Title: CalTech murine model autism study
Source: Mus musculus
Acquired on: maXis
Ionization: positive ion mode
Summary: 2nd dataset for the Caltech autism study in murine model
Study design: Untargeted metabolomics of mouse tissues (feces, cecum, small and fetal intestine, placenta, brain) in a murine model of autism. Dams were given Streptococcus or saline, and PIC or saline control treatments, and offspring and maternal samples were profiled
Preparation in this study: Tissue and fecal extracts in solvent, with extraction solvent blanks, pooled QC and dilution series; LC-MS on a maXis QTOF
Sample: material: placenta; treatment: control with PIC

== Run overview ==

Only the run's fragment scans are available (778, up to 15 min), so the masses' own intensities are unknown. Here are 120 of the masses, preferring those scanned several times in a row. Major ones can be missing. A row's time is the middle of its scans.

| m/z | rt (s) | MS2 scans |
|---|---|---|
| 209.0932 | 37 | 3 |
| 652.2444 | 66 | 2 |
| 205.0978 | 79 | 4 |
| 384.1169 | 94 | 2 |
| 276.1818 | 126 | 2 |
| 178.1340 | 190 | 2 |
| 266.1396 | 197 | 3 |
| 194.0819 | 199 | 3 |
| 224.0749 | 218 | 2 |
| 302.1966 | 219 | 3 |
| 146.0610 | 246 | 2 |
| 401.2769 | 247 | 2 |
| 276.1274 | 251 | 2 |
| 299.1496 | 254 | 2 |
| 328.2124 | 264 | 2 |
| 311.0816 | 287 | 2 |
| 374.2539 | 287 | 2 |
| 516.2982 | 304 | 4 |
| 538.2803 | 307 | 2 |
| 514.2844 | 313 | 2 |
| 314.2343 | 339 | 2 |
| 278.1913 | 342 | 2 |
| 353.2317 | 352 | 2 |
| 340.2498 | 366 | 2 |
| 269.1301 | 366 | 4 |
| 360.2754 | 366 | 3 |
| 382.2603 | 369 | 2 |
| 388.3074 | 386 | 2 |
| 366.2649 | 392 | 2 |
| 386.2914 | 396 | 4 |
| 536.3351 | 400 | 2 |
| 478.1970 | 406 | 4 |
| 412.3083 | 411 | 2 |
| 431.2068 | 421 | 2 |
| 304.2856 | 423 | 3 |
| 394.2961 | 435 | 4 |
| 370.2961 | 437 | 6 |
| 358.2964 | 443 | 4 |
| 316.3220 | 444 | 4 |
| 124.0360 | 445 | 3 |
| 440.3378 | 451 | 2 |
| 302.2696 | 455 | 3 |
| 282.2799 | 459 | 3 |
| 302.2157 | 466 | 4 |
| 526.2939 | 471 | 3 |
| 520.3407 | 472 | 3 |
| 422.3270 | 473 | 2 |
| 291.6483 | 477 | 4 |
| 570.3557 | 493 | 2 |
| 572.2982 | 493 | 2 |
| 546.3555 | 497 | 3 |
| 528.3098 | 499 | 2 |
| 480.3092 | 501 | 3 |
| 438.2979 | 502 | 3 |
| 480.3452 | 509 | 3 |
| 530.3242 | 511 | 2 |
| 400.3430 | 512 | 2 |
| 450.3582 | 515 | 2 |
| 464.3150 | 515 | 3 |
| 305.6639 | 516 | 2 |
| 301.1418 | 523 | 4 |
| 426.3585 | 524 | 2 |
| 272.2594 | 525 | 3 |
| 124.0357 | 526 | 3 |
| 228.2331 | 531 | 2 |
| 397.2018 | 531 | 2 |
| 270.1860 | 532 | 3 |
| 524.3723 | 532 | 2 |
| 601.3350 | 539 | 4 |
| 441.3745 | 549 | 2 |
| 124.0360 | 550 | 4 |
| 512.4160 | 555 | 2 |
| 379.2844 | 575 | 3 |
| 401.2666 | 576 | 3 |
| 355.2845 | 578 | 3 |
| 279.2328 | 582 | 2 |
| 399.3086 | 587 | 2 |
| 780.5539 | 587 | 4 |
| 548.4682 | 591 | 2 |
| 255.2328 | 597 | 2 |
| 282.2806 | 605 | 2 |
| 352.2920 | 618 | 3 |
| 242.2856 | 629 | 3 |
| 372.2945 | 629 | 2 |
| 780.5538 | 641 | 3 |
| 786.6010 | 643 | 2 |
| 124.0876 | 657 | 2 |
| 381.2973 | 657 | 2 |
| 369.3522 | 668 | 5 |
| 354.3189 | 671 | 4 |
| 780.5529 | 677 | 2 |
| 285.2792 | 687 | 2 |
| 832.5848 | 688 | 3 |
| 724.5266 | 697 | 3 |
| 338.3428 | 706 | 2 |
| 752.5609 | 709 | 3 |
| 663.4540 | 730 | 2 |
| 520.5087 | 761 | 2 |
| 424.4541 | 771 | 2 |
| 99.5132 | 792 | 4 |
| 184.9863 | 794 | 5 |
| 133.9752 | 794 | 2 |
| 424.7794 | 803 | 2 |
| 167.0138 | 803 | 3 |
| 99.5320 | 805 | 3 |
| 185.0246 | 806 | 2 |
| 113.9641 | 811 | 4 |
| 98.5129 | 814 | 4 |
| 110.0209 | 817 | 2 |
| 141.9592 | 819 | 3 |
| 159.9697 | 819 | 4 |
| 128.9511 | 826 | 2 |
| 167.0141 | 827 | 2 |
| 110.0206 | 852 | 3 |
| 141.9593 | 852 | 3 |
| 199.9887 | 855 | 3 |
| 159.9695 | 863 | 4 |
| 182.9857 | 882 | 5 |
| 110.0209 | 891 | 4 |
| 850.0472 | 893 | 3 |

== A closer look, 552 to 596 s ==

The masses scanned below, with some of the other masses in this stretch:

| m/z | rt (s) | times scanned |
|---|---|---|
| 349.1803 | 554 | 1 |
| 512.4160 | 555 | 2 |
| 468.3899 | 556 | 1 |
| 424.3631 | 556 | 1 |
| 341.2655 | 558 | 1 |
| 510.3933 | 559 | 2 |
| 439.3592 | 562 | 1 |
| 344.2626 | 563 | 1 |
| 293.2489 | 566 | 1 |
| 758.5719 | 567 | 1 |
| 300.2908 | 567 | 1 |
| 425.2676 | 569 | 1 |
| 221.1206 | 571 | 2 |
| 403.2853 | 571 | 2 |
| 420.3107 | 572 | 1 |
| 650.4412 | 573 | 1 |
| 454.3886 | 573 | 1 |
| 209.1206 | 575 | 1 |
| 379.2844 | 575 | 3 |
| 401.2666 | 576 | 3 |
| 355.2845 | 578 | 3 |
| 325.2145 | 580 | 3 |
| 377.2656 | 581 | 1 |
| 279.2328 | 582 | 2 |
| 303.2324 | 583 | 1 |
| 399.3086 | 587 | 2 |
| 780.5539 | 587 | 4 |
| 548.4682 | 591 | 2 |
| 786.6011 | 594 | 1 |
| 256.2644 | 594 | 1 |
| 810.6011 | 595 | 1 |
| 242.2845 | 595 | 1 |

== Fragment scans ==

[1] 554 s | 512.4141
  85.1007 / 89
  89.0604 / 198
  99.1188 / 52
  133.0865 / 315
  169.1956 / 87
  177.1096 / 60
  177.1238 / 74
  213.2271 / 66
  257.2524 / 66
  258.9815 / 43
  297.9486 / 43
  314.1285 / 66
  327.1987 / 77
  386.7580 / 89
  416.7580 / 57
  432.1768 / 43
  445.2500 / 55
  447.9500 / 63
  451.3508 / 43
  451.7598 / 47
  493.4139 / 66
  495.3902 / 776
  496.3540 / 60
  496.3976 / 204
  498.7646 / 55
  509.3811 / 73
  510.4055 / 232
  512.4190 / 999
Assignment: Mass differences fit NH3 to 495.3902. Low-mass fragments fit 169.1956 C12H25+, 89.0604 C4H9O2+, 85.1007 C6H13+. Commonly read as 89.0604 (polyethylene glycol unit), though other structures fit.

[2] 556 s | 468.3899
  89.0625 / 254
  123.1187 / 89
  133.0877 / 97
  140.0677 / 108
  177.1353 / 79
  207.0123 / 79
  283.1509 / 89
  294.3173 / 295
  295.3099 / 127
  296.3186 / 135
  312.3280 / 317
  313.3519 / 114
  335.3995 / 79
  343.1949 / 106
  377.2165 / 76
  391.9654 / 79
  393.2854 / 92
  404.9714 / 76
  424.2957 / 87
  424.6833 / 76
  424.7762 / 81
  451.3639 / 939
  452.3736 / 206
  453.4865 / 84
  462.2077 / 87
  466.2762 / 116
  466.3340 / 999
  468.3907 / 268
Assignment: Best ion formula, uncertain: C24H54NO7+. This spectrum alone may not be enough to confirm it.

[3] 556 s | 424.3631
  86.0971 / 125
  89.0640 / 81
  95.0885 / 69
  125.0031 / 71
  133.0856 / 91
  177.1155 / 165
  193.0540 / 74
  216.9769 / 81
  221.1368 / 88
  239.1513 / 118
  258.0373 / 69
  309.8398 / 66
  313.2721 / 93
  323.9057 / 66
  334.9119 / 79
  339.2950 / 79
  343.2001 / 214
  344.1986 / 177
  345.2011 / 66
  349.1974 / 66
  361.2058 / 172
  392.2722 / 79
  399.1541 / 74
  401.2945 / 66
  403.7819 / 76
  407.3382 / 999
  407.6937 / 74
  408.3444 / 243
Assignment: Likely Laureth-5, CCCCCCCCCCCCOCCOCCOCCOCCOCCO or a close isomer (C22H46O6, [M+NH4]+). Estimated probability 0.82.
Peaks: 407.3382 C22H47O6+ (NH3 lost); 239.1513 C10H23O6+ (C12H27N lost)

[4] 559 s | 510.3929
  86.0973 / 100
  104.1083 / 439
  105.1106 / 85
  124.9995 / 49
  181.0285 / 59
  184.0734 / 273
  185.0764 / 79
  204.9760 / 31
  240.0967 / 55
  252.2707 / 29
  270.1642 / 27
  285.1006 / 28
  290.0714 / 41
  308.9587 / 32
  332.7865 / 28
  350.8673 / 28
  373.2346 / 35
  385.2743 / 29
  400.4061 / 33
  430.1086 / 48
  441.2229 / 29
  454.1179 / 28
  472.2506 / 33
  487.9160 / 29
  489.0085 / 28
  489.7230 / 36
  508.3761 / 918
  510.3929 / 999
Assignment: Ion formula C26H57NO6P+; adduct and structure open.

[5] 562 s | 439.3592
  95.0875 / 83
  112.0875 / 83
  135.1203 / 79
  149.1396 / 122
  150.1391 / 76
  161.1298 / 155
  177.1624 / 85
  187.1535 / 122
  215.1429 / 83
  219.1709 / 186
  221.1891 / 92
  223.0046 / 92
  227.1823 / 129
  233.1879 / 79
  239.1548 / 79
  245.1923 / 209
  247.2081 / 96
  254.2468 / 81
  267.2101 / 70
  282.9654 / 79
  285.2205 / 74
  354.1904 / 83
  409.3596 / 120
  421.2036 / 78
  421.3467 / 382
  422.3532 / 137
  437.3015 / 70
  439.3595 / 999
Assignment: Best ion formula, uncertain: C30H47O2+.

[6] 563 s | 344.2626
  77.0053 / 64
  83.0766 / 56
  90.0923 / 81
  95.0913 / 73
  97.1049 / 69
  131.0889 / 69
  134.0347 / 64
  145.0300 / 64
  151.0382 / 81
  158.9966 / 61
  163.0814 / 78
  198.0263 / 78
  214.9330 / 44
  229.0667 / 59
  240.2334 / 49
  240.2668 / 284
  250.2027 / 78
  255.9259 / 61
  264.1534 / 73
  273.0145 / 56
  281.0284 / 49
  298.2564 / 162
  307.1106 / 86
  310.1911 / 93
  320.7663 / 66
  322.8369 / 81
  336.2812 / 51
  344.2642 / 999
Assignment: Mass differences fit CH2O2 to 298.2564. Low-mass fragments fit 90.0923 C4H12NO+.

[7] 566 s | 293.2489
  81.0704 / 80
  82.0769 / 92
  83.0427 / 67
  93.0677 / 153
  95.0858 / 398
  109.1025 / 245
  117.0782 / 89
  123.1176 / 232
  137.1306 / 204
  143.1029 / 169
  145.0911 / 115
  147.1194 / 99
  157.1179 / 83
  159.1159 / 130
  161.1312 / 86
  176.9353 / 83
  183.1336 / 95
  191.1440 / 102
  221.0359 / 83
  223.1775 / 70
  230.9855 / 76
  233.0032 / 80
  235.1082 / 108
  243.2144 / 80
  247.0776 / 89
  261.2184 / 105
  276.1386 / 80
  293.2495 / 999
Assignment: Ion formula C19H33O2+; adduct and structure open.

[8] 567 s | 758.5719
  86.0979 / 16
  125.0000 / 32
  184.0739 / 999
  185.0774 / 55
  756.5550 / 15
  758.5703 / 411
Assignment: Level 3: PC 34:2 | C42H80NO8P | [M+H]+.
Peaks: 758.5703 precursor; 184.0739 C5H15NO4P+

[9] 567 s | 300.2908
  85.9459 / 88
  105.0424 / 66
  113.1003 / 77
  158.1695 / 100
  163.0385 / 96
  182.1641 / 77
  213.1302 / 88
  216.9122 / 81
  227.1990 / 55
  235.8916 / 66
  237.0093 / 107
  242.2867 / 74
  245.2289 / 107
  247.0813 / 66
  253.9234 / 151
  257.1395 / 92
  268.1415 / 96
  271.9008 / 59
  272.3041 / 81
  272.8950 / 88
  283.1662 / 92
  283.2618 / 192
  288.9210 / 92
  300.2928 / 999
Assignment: Ion formula C18H38NO2+; adduct and structure open.

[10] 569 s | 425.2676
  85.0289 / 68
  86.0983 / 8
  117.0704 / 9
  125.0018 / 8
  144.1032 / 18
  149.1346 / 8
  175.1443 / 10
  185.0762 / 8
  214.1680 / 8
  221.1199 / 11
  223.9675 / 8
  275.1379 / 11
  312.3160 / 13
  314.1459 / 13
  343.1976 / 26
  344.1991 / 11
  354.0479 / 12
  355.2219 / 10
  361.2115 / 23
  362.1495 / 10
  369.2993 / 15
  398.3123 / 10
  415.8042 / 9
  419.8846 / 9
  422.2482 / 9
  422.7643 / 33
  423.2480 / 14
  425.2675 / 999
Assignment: Low-mass fragments fit 144.1032 C7H14NO2+, 117.0704 C9H9+, 85.0289 C4H5O2+.

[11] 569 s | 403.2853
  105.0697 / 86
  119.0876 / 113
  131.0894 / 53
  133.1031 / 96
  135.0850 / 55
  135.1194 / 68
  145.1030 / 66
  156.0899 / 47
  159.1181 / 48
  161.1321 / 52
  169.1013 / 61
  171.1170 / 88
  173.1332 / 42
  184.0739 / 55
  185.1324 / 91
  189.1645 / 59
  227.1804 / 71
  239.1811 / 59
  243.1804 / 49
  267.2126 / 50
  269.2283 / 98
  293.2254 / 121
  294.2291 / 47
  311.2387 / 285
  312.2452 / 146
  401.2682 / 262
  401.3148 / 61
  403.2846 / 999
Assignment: Best ion formula, uncertain: C25H39O4+.

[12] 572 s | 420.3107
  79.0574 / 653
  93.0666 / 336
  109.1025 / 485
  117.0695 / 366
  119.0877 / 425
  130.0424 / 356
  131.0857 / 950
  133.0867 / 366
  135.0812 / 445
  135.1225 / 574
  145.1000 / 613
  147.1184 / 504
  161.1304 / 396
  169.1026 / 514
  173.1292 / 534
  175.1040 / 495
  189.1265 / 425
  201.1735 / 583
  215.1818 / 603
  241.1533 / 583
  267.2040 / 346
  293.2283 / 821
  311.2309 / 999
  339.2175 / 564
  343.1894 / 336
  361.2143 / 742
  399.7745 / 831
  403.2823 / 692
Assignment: Best ion formula, uncertain: C25H42NO4+. Some main peaks are unassigned, so the spectrum may be mixed.

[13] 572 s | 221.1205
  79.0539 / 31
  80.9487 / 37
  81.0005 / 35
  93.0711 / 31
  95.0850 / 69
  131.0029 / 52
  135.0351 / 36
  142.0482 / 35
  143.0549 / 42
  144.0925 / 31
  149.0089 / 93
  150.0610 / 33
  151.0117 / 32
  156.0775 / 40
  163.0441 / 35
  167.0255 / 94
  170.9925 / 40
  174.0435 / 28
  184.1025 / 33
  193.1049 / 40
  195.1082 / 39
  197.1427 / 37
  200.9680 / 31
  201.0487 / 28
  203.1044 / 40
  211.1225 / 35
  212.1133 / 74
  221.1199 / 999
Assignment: Unknown.

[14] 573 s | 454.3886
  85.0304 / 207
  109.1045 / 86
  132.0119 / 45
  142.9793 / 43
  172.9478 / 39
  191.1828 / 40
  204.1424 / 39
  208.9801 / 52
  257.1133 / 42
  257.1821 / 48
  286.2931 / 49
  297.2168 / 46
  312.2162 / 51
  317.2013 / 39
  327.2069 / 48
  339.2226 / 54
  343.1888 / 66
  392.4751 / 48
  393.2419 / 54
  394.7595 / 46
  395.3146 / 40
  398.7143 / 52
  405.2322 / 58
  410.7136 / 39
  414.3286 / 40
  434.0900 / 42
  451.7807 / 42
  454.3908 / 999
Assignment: Best ion formula, uncertain: C27H52NO4+. A better scan would help confirm this.

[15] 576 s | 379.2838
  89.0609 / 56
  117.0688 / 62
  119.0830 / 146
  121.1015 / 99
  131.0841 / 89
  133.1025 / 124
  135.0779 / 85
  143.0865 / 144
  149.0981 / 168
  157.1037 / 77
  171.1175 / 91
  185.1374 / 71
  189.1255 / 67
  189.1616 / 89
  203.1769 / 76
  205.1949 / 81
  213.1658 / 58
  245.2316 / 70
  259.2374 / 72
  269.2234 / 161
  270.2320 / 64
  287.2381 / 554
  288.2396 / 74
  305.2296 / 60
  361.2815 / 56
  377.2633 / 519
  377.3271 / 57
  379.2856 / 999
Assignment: Best ion formula, uncertain: C23H39O4+. A better scan would help confirm this.

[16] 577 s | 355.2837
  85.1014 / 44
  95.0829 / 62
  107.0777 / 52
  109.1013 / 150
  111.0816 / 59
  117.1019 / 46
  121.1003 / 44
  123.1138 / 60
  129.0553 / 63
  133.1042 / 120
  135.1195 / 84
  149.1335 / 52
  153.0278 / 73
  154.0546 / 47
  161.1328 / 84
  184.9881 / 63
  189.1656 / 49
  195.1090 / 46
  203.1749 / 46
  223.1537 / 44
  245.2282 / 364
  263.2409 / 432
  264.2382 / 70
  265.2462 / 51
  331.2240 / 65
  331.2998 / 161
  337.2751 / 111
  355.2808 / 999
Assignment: Mass differences fit H2O to 337.2751. Low-mass fragments fit 149.1335 C11H17+, 117.1019 C5H13N2O+, 111.0816 C7H11O+, 109.1013 C8H13+, 85.1014 C6H13+.

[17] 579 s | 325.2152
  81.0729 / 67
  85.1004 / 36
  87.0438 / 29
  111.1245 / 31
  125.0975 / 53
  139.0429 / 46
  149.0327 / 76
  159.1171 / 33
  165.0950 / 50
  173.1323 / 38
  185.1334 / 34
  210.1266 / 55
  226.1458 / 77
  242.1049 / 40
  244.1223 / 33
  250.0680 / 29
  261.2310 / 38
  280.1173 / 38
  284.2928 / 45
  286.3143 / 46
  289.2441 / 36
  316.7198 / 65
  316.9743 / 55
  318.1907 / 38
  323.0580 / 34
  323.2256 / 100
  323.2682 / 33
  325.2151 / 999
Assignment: Ion formula C20H30NaO2+; adduct and structure open. Another ion of the same compound would help confirm this.

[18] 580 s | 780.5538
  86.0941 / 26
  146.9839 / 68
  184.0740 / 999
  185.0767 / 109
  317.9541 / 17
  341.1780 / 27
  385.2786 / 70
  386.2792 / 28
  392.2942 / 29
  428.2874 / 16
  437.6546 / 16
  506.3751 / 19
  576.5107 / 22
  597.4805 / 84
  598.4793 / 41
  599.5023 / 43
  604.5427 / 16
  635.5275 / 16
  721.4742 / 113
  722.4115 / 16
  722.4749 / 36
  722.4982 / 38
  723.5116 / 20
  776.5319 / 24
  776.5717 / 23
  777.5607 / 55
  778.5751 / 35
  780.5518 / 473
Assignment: Best ion formula, uncertain: C42H80NNaO8P+. Estimated probability 0.62. Class: Glycerophospholipids.
Peaks: 780.5518 precursor; 146.9839 C4H4O4P+

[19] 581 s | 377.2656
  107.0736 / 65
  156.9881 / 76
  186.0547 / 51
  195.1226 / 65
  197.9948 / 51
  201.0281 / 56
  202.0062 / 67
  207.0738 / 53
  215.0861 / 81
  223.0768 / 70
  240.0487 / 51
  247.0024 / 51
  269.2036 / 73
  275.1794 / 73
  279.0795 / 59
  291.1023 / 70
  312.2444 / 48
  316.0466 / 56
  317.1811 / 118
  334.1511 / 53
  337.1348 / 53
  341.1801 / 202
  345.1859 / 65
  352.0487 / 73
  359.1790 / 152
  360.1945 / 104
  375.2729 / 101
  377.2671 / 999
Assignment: Ion formula C21H38NaO4+; adduct and structure open. Another ion of the same compound would help confirm this.

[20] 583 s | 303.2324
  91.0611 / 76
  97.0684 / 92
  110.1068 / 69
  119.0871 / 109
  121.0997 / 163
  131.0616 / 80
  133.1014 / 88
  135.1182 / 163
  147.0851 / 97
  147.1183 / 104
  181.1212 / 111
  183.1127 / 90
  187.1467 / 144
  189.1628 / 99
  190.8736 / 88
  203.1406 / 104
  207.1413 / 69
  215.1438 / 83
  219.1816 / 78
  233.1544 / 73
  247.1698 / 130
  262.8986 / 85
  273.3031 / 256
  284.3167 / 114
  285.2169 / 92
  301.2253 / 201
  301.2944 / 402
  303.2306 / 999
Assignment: Mass differences fit C4H8 to 247.1698. Low-mass fragments fit 147.1183 C11H15+, 135.1182 C10H15+, 133.1014 C10H13+, 119.0871 C9H11+.

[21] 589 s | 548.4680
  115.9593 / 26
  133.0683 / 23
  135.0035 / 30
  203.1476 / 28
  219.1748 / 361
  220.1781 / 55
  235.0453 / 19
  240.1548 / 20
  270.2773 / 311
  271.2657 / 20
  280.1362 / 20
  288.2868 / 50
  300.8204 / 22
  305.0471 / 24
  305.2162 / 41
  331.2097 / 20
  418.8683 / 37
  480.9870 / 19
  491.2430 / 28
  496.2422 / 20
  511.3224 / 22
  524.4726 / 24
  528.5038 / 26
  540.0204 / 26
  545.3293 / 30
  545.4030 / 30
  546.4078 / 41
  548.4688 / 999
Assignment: Best ion formula, uncertain: C34H62NO4+.

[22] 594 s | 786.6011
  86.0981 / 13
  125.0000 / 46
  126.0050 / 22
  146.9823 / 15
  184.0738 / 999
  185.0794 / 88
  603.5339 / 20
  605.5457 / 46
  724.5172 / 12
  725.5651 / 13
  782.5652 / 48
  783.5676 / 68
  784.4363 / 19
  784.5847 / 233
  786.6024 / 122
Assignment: [M+H]+ of PC 36:2, C44H84NO8P (rule-based lipid annotation).
Peaks: 786.6024 precursor; 184.0738 C5H15NO4P+; 125.0000 C2H6O4P+

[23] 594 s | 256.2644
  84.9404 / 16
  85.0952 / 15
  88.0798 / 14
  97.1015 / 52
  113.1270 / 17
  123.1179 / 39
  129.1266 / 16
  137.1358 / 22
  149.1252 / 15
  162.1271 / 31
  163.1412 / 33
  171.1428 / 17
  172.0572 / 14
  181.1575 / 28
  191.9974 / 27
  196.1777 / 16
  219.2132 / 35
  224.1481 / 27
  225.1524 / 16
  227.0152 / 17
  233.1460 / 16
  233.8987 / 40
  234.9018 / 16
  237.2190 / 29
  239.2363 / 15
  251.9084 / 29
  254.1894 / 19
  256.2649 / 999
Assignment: Best ion formula, uncertain: C16H34NO+.

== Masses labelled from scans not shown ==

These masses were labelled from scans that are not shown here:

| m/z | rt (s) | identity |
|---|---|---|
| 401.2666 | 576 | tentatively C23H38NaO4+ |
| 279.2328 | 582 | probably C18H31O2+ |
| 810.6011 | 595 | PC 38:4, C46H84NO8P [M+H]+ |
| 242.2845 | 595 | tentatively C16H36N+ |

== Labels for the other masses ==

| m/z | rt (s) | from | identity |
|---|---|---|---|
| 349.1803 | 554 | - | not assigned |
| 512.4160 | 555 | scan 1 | not assigned |
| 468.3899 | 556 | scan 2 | tentatively C24H54NO7+ |
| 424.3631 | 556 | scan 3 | likely Laureth-5 or an isomer, C22H46O6 [M+NH4]+, usually a lab contaminant |
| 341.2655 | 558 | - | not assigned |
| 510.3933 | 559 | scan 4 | probably C26H57NO6P+ |
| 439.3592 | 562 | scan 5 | tentatively C30H47O2+ |
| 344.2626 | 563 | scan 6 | not assigned |
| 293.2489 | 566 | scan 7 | probably C19H33O2+ |
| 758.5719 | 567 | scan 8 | PC 34:2, C42H80NO8P [M+H]+ |
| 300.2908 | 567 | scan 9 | probably C18H38NO2+ |
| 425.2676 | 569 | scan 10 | not assigned |
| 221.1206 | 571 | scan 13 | not assigned |
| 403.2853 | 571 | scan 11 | tentatively C25H39O4+ |
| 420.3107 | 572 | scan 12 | tentatively C25H42NO4+ (the spectrum may be mixed) |
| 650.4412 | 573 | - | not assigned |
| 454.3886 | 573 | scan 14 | tentatively C27H52NO4+ |
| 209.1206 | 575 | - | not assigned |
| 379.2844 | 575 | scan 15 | tentatively C23H39O4+ |
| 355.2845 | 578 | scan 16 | not assigned |
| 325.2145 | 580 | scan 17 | probably C20H30NaO2+ |
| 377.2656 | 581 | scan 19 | probably C21H38NaO4+ |
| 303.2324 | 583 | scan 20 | not assigned |
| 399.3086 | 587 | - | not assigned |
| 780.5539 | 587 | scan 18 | tentatively C42H80NNaO8P+ |
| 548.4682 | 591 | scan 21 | tentatively C34H62NO4+ |
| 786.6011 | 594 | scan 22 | PC 36:2, C44H84NO8P [M+H]+ |
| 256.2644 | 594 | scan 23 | tentatively C16H34NO+ |